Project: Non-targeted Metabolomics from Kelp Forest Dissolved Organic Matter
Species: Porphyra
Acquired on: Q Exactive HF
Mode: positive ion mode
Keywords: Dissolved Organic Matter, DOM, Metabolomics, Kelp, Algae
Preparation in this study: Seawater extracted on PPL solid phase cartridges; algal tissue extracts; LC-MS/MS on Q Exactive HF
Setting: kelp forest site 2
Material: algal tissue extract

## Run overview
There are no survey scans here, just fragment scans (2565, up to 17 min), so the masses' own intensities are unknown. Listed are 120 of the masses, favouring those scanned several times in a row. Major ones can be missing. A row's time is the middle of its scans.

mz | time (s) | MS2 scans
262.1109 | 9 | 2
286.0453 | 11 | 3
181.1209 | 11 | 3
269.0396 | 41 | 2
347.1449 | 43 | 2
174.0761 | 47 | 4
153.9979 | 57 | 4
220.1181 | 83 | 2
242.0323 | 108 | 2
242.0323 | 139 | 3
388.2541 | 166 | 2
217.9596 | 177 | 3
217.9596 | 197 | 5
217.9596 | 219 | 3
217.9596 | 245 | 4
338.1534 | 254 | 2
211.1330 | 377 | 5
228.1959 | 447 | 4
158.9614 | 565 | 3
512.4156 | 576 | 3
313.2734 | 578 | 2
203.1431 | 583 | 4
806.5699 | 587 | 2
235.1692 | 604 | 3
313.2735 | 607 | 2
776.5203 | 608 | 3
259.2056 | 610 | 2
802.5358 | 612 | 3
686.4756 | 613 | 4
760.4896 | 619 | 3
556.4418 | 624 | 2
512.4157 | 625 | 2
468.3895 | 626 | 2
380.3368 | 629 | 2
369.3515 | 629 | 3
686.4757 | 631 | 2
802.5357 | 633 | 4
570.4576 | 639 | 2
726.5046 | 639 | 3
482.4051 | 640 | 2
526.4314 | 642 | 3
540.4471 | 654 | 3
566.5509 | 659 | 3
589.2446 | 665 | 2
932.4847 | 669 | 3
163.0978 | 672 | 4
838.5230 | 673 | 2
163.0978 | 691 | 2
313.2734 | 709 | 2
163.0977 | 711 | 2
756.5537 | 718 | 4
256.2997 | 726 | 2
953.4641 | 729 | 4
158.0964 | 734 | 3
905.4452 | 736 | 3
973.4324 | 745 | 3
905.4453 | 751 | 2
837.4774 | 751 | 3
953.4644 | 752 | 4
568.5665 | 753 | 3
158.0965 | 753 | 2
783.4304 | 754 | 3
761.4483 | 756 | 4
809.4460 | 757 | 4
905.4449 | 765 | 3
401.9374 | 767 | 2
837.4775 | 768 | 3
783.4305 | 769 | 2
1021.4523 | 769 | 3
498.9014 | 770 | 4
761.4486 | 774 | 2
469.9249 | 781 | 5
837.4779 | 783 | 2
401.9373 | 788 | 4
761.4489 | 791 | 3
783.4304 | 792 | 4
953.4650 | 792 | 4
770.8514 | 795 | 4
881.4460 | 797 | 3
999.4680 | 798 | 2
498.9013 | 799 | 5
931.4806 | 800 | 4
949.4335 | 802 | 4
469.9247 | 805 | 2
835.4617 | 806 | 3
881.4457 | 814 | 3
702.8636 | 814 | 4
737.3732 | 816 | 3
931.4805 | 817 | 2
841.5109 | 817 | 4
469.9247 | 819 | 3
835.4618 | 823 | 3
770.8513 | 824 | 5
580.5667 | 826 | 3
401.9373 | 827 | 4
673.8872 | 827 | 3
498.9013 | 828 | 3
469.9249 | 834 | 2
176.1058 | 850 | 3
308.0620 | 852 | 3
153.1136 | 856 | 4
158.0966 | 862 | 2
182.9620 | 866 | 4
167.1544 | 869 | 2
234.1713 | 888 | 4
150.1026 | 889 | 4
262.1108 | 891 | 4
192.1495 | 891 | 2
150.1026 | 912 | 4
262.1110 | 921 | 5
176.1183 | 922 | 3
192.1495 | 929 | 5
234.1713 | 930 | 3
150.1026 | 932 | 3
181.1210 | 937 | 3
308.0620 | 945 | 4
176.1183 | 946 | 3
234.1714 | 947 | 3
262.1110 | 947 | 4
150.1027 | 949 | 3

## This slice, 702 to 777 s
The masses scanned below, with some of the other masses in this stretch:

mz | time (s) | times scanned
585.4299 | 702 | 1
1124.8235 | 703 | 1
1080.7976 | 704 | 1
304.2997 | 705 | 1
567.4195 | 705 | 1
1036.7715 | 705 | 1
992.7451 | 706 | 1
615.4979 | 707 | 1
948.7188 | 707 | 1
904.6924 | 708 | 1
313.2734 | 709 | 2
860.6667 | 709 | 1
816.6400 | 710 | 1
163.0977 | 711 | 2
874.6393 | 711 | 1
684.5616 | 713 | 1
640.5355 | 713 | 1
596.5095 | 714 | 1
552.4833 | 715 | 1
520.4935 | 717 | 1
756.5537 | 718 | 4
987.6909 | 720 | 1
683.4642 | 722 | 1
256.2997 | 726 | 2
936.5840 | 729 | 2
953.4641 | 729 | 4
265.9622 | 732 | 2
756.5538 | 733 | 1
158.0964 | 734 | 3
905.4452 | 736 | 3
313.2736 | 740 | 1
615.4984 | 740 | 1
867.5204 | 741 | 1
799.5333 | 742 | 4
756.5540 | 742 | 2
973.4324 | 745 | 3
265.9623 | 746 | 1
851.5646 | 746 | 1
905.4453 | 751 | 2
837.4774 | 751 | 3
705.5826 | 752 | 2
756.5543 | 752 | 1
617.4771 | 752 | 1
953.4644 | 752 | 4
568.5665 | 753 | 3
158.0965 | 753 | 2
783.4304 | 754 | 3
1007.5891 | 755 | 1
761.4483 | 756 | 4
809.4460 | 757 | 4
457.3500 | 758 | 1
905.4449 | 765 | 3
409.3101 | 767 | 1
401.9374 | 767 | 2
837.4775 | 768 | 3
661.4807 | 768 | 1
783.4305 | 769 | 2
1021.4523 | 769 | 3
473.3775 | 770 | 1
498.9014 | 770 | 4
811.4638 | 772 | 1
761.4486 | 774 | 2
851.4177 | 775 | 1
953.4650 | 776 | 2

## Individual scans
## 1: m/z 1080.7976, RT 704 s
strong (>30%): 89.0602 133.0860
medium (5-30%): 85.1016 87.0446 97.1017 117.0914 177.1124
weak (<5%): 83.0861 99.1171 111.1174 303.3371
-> C54H114NO19+; most likely C54H110O19 as [M+NH4]+. No structure assigned. (p = 0.88). Likely class: Organooxygen compounds.
Possible structures for C54H110O19 [M+NH4]+ (probability): CCCCCCCCCCCCCCCCCCOCCOCCOCCOCCOCCOCCOCCOCCOCCOCCOCCOCCOCCOCCOCCOCCOCCOCCO, p=0.48; not listed, p=0.52
Peak assignments: 83.0861 C6H11+; 85.1016 C6H13+; 87.0446 C4H7O2+; 89.0602 C4H9O2+; 97.1017 C7H13+; 117.0914 C6H13O2+; 133.0860 C6H13O3+; 177.1124 C8H17O4+

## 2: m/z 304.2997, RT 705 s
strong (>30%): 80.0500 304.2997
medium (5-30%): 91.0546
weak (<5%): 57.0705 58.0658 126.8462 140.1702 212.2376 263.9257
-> Tentatively Benzododecinium, CCCCCCCCCCCC[N+](C)(C)Cc1ccccc1 or a related isomer (C21H38N, [M]+). (p = 0.69).
Peak assignments: 57.0705 C4H9+; 58.0658 C3H8N+; 80.0500 C5H6N+; 91.0546 C7H7+; 212.2376 C14H30N+ (loss of C7H8); 304.2997 C21H38N+ precursor

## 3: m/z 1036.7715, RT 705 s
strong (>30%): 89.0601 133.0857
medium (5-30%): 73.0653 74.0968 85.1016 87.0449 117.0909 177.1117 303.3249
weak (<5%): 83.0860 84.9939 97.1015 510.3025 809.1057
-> C52H110NO18+; most likely C52H106O18 as [M+NH4]+. No structure assigned. (p = 0.81).
Possible structures for C52H106O18 [M+NH4]+ (probability): CCCCCCCCCCCCCCCCCCOCCOCCOCCOCCOCCOCCOCCOCCOCCOCCOCCOCCOCCOCCOCCOCCOCCO, p=0.48; not listed, p=0.52
Peak assignments: 73.0653 C4H9O+; 83.0860 C6H11+; 85.1016 C6H13+; 87.0449 C4H7O2+; 89.0601 C4H9O2+; 97.1015 C7H13+; 117.0909 C6H13O2+; 133.0857 C6H13O3+; 177.1117 C8H17O4+

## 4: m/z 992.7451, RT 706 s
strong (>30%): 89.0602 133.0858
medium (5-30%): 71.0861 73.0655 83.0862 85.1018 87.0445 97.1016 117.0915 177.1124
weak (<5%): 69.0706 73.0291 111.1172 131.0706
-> Tentatively CCCCCCCCCCCCCCCCCCOCCOCCOCCOCCOCCOCCOCCOCCOCCOCCOCCOCCOCCOCCOCCOCCO or a related isomer (C50H102O17, [M+NH4]+). (p = 0.50).
Peak assignments: 71.0861 C5H11+; 73.0655 C4H9O+; 83.0862 C6H11+; 85.1018 C6H13+; 87.0445 C4H7O2+; 89.0602 C4H9O2+; 97.1016 C7H13+; 117.0915 C6H13O2+; 133.0858 C6H13O3+; 177.1124 C8H17O4+

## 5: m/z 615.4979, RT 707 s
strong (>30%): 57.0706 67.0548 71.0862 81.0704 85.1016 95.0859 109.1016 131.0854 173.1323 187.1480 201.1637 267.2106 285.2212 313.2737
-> Ion formula probably C39H67O5+.
Peak assignments: 57.0706 C4H9+; 67.0548 C5H7+; 71.0862 C5H11+; 81.0704 C6H9+; 85.1016 C6H13+; 95.0859 C7H11+; 109.1016 C8H13+; 131.0854 C10H11+; 173.1323 C13H17+; 187.1480 C14H19+; 201.1637 C15H21+; 313.2737 C19H37O3+

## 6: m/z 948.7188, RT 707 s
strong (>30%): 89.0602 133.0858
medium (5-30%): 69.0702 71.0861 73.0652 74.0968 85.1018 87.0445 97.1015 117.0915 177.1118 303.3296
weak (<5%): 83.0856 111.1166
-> C48H102NO16+; most likely C48H98O16 as [M+NH4]+. No structure assigned. (p = 0.86).
Possible structures for C48H98O16 [M+NH4]+ (probability): CCCCCCCCCCCCCCCCCCOCCOCCOCCOCCOCCOCCOCCOCCOCCOCCOCCOCCOCCOCCOCCO, p=0.48; not listed, p=0.52
Peak assignments: 69.0702 C5H9+; 71.0861 C5H11+; 73.0652 C4H9O+; 83.0856 C6H11+; 85.1018 C6H13+; 87.0445 C4H7O2+; 89.0602 C4H9O2+; 97.1015 C7H13+; 117.0915 C6H13O2+; 133.0858 C6H13O3+; 177.1118 C8H17O4+

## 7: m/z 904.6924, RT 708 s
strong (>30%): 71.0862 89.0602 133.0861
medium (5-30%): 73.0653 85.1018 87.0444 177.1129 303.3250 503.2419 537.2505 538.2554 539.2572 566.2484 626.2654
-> C46H98NO15+; most likely C46H94O15 as [M+NH4]+. No structure assigned. (p = 0.90).
Possible structures for C46H94O15 [M+NH4]+ (probability): CCCCCCCCCCCCCCCCCCOCCOCCOCCOCCOCCOCCOCCOCCOCCOCCOCCOCCOCCOCCO, p=0.49; not listed, p=0.51
Peak assignments: 71.0862 C5H11+; 73.0653 C4H9O+; 85.1018 C6H13+; 87.0444 C4H7O2+; 89.0602 C4H9O2+; 133.0861 C6H13O3+; 177.1129 C8H17O4+

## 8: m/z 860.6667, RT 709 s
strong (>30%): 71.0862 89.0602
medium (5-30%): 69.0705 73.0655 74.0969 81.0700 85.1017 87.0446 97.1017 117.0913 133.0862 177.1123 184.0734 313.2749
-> Tentatively CCCCCCCCCCCCCCCCCCOCCOCCOCCOCCOCCOCCOCCOCCOCCOCCOCCOCCOCCO or a related isomer (C44H90O14, [M+NH4]+). (p = 0.52).
Peak assignments: 69.0705 C5H9+; 71.0862 C5H11+; 73.0655 C4H9O+; 81.0700 C6H9+; 85.1017 C6H13+; 87.0446 C4H7O2+; 89.0602 C4H9O2+; 97.1017 C7H13+; 117.0913 C6H13O2+; 133.0862 C6H13O3+; 177.1123 C8H17O4+; 313.2749 C19H37O3+

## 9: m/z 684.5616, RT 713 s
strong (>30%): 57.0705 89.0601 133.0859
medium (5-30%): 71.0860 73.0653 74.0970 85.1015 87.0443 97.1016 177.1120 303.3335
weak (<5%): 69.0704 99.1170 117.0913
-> Tentatively CCCCCCCCCCCCCCCCCCOCCOCCOCCOCCOCCOCCOCCOCCOCCO or a related isomer (C36H74O10, [M+NH4]+). (p = 0.54).
Peak assignments: 57.0705 C4H9+; 69.0704 C5H9+; 71.0860 C5H11+; 73.0653 C4H9O+; 85.1015 C6H13+; 87.0443 C4H7O2+; 97.1016 C7H13+; 99.1170 C7H15+; 117.0913 C6H13O2+

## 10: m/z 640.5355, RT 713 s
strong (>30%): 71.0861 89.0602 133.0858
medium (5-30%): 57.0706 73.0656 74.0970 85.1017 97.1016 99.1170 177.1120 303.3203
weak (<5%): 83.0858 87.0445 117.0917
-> Tentatively CCCCCCCCCCCCCCCCCCOCCOCCOCCOCCOCCOCCOCCOCCO or a related isomer (C34H70O9, [M+NH4]+). (p = 0.62). Likely class: Organooxygen compounds.
Peak assignments: 57.0706 C4H9+; 71.0861 C5H11+; 73.0656 C4H9O+; 83.0858 C6H11+; 85.1017 C6H13+; 87.0445 C4H7O2+; 97.1016 C7H13+; 99.1170 C7H15+

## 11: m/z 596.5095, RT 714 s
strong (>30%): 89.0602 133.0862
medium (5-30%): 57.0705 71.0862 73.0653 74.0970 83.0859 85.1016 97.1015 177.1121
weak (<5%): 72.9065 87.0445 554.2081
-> Ion formula probably C32H70NO8+. (p = 0.86). Likely class: Organooxygen compounds.
Peak assignments: 57.0705 C4H9+; 71.0862 C5H11+; 73.0653 C4H9O+; 83.0859 C6H11+; 85.1016 C6H13+; 97.1015 C7H13+

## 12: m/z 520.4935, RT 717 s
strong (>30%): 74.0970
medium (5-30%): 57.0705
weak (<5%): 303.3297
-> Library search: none. No formula scored well. Low-mass fragments fit 74.0970 C4H12N+, 57.0705 C4H9+.

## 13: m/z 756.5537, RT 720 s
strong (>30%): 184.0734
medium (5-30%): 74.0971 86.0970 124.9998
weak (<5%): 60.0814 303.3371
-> Lipid: PC 34:3 (C42H78NO8P, [M+H]+). Only the total of carbons and double bonds is known.
Peak assignments: 74.0971 C4H12N+; 86.0970 C5H12N+; 124.9998 C2H6O4P+; 184.0734 C5H15NO4P+

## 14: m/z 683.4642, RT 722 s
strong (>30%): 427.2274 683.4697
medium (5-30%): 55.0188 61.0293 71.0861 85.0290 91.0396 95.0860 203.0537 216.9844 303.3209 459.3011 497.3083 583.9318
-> Ion formula probably C38H68O8P+.

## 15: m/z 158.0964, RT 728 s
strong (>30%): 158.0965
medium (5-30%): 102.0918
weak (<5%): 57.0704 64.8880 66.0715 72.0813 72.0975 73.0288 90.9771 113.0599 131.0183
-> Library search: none. No formula scored well. Low-mass fragments fit 57.0704 C4H9+.

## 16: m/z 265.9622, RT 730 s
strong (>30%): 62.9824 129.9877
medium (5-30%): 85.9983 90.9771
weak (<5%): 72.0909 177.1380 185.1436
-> Likely inorganic or metal-containing ion. (p = 0.80)

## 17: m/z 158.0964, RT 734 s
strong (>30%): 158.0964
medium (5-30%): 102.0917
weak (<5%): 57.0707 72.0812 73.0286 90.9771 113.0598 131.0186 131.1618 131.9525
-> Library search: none. No formula scored well.

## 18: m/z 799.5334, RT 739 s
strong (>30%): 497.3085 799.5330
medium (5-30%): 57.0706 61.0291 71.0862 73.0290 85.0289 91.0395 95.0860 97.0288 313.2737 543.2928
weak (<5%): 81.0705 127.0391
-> C45H76NaO10+; most likely C45H76O10 as [M+Na]+. No structure assigned. (p = 0.71).
Peak assignments: 57.0706 C4H9+; 61.0291 C2H5O2+; 71.0862 C5H11+; 73.0290 C3H5O2+; 81.0705 C6H9+; 85.0289 C4H5O2+; 91.0395 C3H7O3+; 95.0860 C7H11+; 97.0288 C5H5O2+; 127.0391 C6H7O3+; 497.3085 C25H46NaO8+; 799.5330 C45H76NaO10+ precursor

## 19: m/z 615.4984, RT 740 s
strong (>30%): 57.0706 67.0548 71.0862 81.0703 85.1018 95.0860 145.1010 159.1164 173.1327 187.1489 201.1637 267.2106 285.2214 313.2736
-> Ion formula probably C39H67O5+.
Peak assignments: 57.0706 C4H9+; 67.0548 C5H7+; 71.0862 C5H11+; 81.0703 C6H9+; 85.1018 C6H13+; 95.0860 C7H11+; 145.1010 C11H13+; 159.1164 C12H15+; 173.1327 C13H17+; 187.1489 C14H19+; 201.1637 C15H21+; 285.2214 C20H29O+

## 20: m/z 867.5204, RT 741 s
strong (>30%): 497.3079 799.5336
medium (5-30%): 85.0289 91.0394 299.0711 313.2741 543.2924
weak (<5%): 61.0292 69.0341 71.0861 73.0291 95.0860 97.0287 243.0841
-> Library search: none. No formula scored well. Low-mass fragments fit 91.0394 C3H7O3+, 85.0289 C4H5O2+.

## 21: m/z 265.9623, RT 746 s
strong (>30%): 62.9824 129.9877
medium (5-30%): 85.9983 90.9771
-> Likely inorganic or metal-containing ion. (p = 0.80)

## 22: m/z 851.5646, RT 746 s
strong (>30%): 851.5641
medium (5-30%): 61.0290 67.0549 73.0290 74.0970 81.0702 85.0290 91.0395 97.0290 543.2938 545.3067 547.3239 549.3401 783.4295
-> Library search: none. No formula scored well. Low-mass fragments fit 97.0290 C5H5O2+, 91.0395 C3H7O3+, 85.0290 C4H5O2+, 81.0702 C6H9+, 74.0970 C4H12N+, 73.0290 C3H5O2+, 67.0549 C5H7+, 61.0290 C2H5O2+.

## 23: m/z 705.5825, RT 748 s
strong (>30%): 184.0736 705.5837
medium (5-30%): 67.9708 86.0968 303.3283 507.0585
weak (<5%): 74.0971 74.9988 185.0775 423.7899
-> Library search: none. No formula scored well. Low-mass fragments fit 86.0968 C5H12N+, 74.0971 C4H12N+.

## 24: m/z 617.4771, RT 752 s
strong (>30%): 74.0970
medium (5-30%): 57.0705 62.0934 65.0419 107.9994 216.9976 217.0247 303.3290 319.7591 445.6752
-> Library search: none. No formula scored well. Low-mass fragments fit 74.0970 C4H12N+, 57.0705 C4H9+.

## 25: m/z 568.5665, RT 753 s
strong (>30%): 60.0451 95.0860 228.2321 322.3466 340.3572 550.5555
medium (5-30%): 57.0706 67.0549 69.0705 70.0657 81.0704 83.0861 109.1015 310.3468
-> The ion is C36H74NO3+. (p = 1.00). Likely class: Sphingolipids.
Peak assignments: 57.0706 C4H9+; 60.0451 C2H6NO+; 67.0549 C5H7+; 69.0705 C5H9+; 70.0657 C4H8N+; 81.0704 C6H9+; 83.0861 C6H11+; 95.0860 C7H11+; 109.1015 C8H13+; 228.2321 C14H30NO+

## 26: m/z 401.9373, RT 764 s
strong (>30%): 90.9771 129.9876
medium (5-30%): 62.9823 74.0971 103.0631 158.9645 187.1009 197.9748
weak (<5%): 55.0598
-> Likely inorganic or metal-containing ion. (p = 0.80)

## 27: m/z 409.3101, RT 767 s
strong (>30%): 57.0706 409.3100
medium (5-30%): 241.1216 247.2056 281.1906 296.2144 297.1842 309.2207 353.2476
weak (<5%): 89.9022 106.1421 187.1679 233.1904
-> C28H41O2+; most likely C28H40O2 as [M+H]+. No structure assigned. (p = 0.80).
Possible structures for C28H40O2 [M+H]+ (probability): CC(C)(C)C1=CC(=C2C=C(C(C)(C)C)C(=O)C(C(C)(C)C)=C2)C=C(C(C)(C)C)C1=O, p=0.48; CC(C)(C)C1=CC(=C2C=C(C(C)(C)C)C=C(C(C)(C)C)C2=O)C(=O)C(C(C)(C)C)=C1, p=0.08; CC(C)(C)C1=CC(=O)C=C(C(C)(C)C)C1=C1C(C(C)(C)C)=CC(=O)C=C1C(C)(C)C, p=0.05; CC(C)(C)C1=CC(=C2C=C(C(C)(C)C)C(=O)C(C(C)(C)C)=C2)C(=O)C(C(C)(C)C)=C1, p=0.05; CC(C)CC1=CC(=C2C=C(C(C)(C)C)C(=O)C(C(C)(C)C)=C2)C=C(CC(C)C)C1=O, p=0.04; not listed, p=0.30
Peak assignments: 57.0706 C4H9+; 233.1904 C16H25O+; 247.2056 C17H27O+; 281.1906 C20H25O+; 353.2476 C24H33O2+ (loss of C4H8); 409.3100 C28H41O2+ precursor

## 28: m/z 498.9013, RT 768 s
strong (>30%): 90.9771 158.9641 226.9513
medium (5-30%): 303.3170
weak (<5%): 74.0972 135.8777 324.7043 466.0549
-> Likely salt cluster ion. (p = 0.96)

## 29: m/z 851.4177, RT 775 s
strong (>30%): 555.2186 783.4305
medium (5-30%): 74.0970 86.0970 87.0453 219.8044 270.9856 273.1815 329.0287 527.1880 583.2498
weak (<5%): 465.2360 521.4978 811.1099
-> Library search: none. No formula scored well. Low-mass fragments fit 86.0970 C5H12N+, 74.0970 C4H12N+.

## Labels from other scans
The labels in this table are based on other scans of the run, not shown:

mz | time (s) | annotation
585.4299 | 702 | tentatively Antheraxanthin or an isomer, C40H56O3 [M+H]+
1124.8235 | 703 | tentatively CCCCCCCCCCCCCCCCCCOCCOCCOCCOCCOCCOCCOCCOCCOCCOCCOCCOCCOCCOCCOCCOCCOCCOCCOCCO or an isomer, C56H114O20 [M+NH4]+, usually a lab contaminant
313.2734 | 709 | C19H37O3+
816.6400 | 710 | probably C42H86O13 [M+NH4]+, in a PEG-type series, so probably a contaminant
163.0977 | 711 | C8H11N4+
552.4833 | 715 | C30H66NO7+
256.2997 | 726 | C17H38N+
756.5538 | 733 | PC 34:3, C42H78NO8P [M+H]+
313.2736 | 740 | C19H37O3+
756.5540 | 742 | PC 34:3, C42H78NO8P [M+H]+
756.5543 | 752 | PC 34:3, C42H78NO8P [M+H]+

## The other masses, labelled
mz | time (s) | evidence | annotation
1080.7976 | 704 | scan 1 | probably C54H110O19 [M+NH4]+, in a PEG-type series, so probably a contaminant
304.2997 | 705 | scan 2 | tentatively Benzododecinium or an isomer, C21H38N [M]+, usually a lab contaminant
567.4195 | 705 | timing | probably [M+H-H2O]+ of the molecule that gives 585.4299 (tentatively Antheraxanthin or an isomer)
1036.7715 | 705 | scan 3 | probably C52H106O18 [M+NH4]+, in a PEG-type series, so probably a contaminant
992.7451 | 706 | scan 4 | tentatively CCCCCCCCCCCCCCCCCCOCCOCCOCCOCCOCCOCCOCCOCCOCCOCCOCCOCCOCCOCCOCCOCCO or an isomer, C50H102O17 [M+NH4]+, usually a lab contaminant
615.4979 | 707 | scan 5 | tentatively C39H67O5+
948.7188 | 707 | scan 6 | probably C48H98O16 [M+NH4]+, in a PEG-type series, so probably a contaminant
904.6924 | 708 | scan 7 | probably C46H94O15 [M+NH4]+, in a PEG-type series, so probably a contaminant
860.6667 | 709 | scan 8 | tentatively CCCCCCCCCCCCCCCCCCOCCOCCOCCOCCOCCOCCOCCOCCOCCOCCOCCOCCOCCO or an isomer, C44H90O14 [M+NH4]+, usually a lab contaminant
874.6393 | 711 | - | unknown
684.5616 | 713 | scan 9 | tentatively CCCCCCCCCCCCCCCCCCOCCOCCOCCOCCOCCOCCOCCOCCOCCO or an isomer, C36H74O10 [M+NH4]+, usually a lab contaminant
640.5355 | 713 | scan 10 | tentatively CCCCCCCCCCCCCCCCCCOCCOCCOCCOCCOCCOCCOCCOCCO or an isomer, C34H70O9 [M+NH4]+, usually a lab contaminant
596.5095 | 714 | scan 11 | tentatively C32H70NO8+
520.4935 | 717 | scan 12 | unknown
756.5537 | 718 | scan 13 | PC 34:3, C42H78NO8P [M+H]+
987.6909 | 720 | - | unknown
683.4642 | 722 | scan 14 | tentatively C38H68O8P+
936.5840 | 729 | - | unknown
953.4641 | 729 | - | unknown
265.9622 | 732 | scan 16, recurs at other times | probably an inorganic or metal-containing ion (perhaps background, or a peak's tail)
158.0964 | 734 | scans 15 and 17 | unknown
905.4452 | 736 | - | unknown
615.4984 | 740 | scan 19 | tentatively C39H67O5+
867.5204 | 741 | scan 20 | unknown
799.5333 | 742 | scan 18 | probably C45H76O10 [M+Na]+
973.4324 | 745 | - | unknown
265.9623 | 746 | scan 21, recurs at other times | probably an inorganic or metal-containing ion (perhaps background, or a peak's tail)
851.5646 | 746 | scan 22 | unknown
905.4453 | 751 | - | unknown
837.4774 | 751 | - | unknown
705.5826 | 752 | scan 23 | unknown
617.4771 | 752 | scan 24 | unknown
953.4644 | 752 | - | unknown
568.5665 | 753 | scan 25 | C36H74NO3+
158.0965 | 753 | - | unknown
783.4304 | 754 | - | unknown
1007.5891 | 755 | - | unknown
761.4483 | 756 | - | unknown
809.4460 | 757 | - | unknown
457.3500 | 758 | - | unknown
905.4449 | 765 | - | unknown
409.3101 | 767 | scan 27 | probably C28H40O2 [M+H]+
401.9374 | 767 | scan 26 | probably an inorganic or metal-containing ion
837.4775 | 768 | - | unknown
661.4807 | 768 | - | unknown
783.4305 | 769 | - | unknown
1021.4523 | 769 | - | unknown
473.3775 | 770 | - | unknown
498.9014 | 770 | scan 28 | probably a salt cluster ion
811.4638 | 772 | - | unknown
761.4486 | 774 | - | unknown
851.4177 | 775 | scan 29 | unknown
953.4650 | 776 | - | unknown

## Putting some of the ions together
- At 702 s, 2 masses probably come from one molecule, tentatively Antheraxanthin or an isomer (C40H56O3): 585.4299 [M+H]+ and 567.4195 [M+H-H2O]+.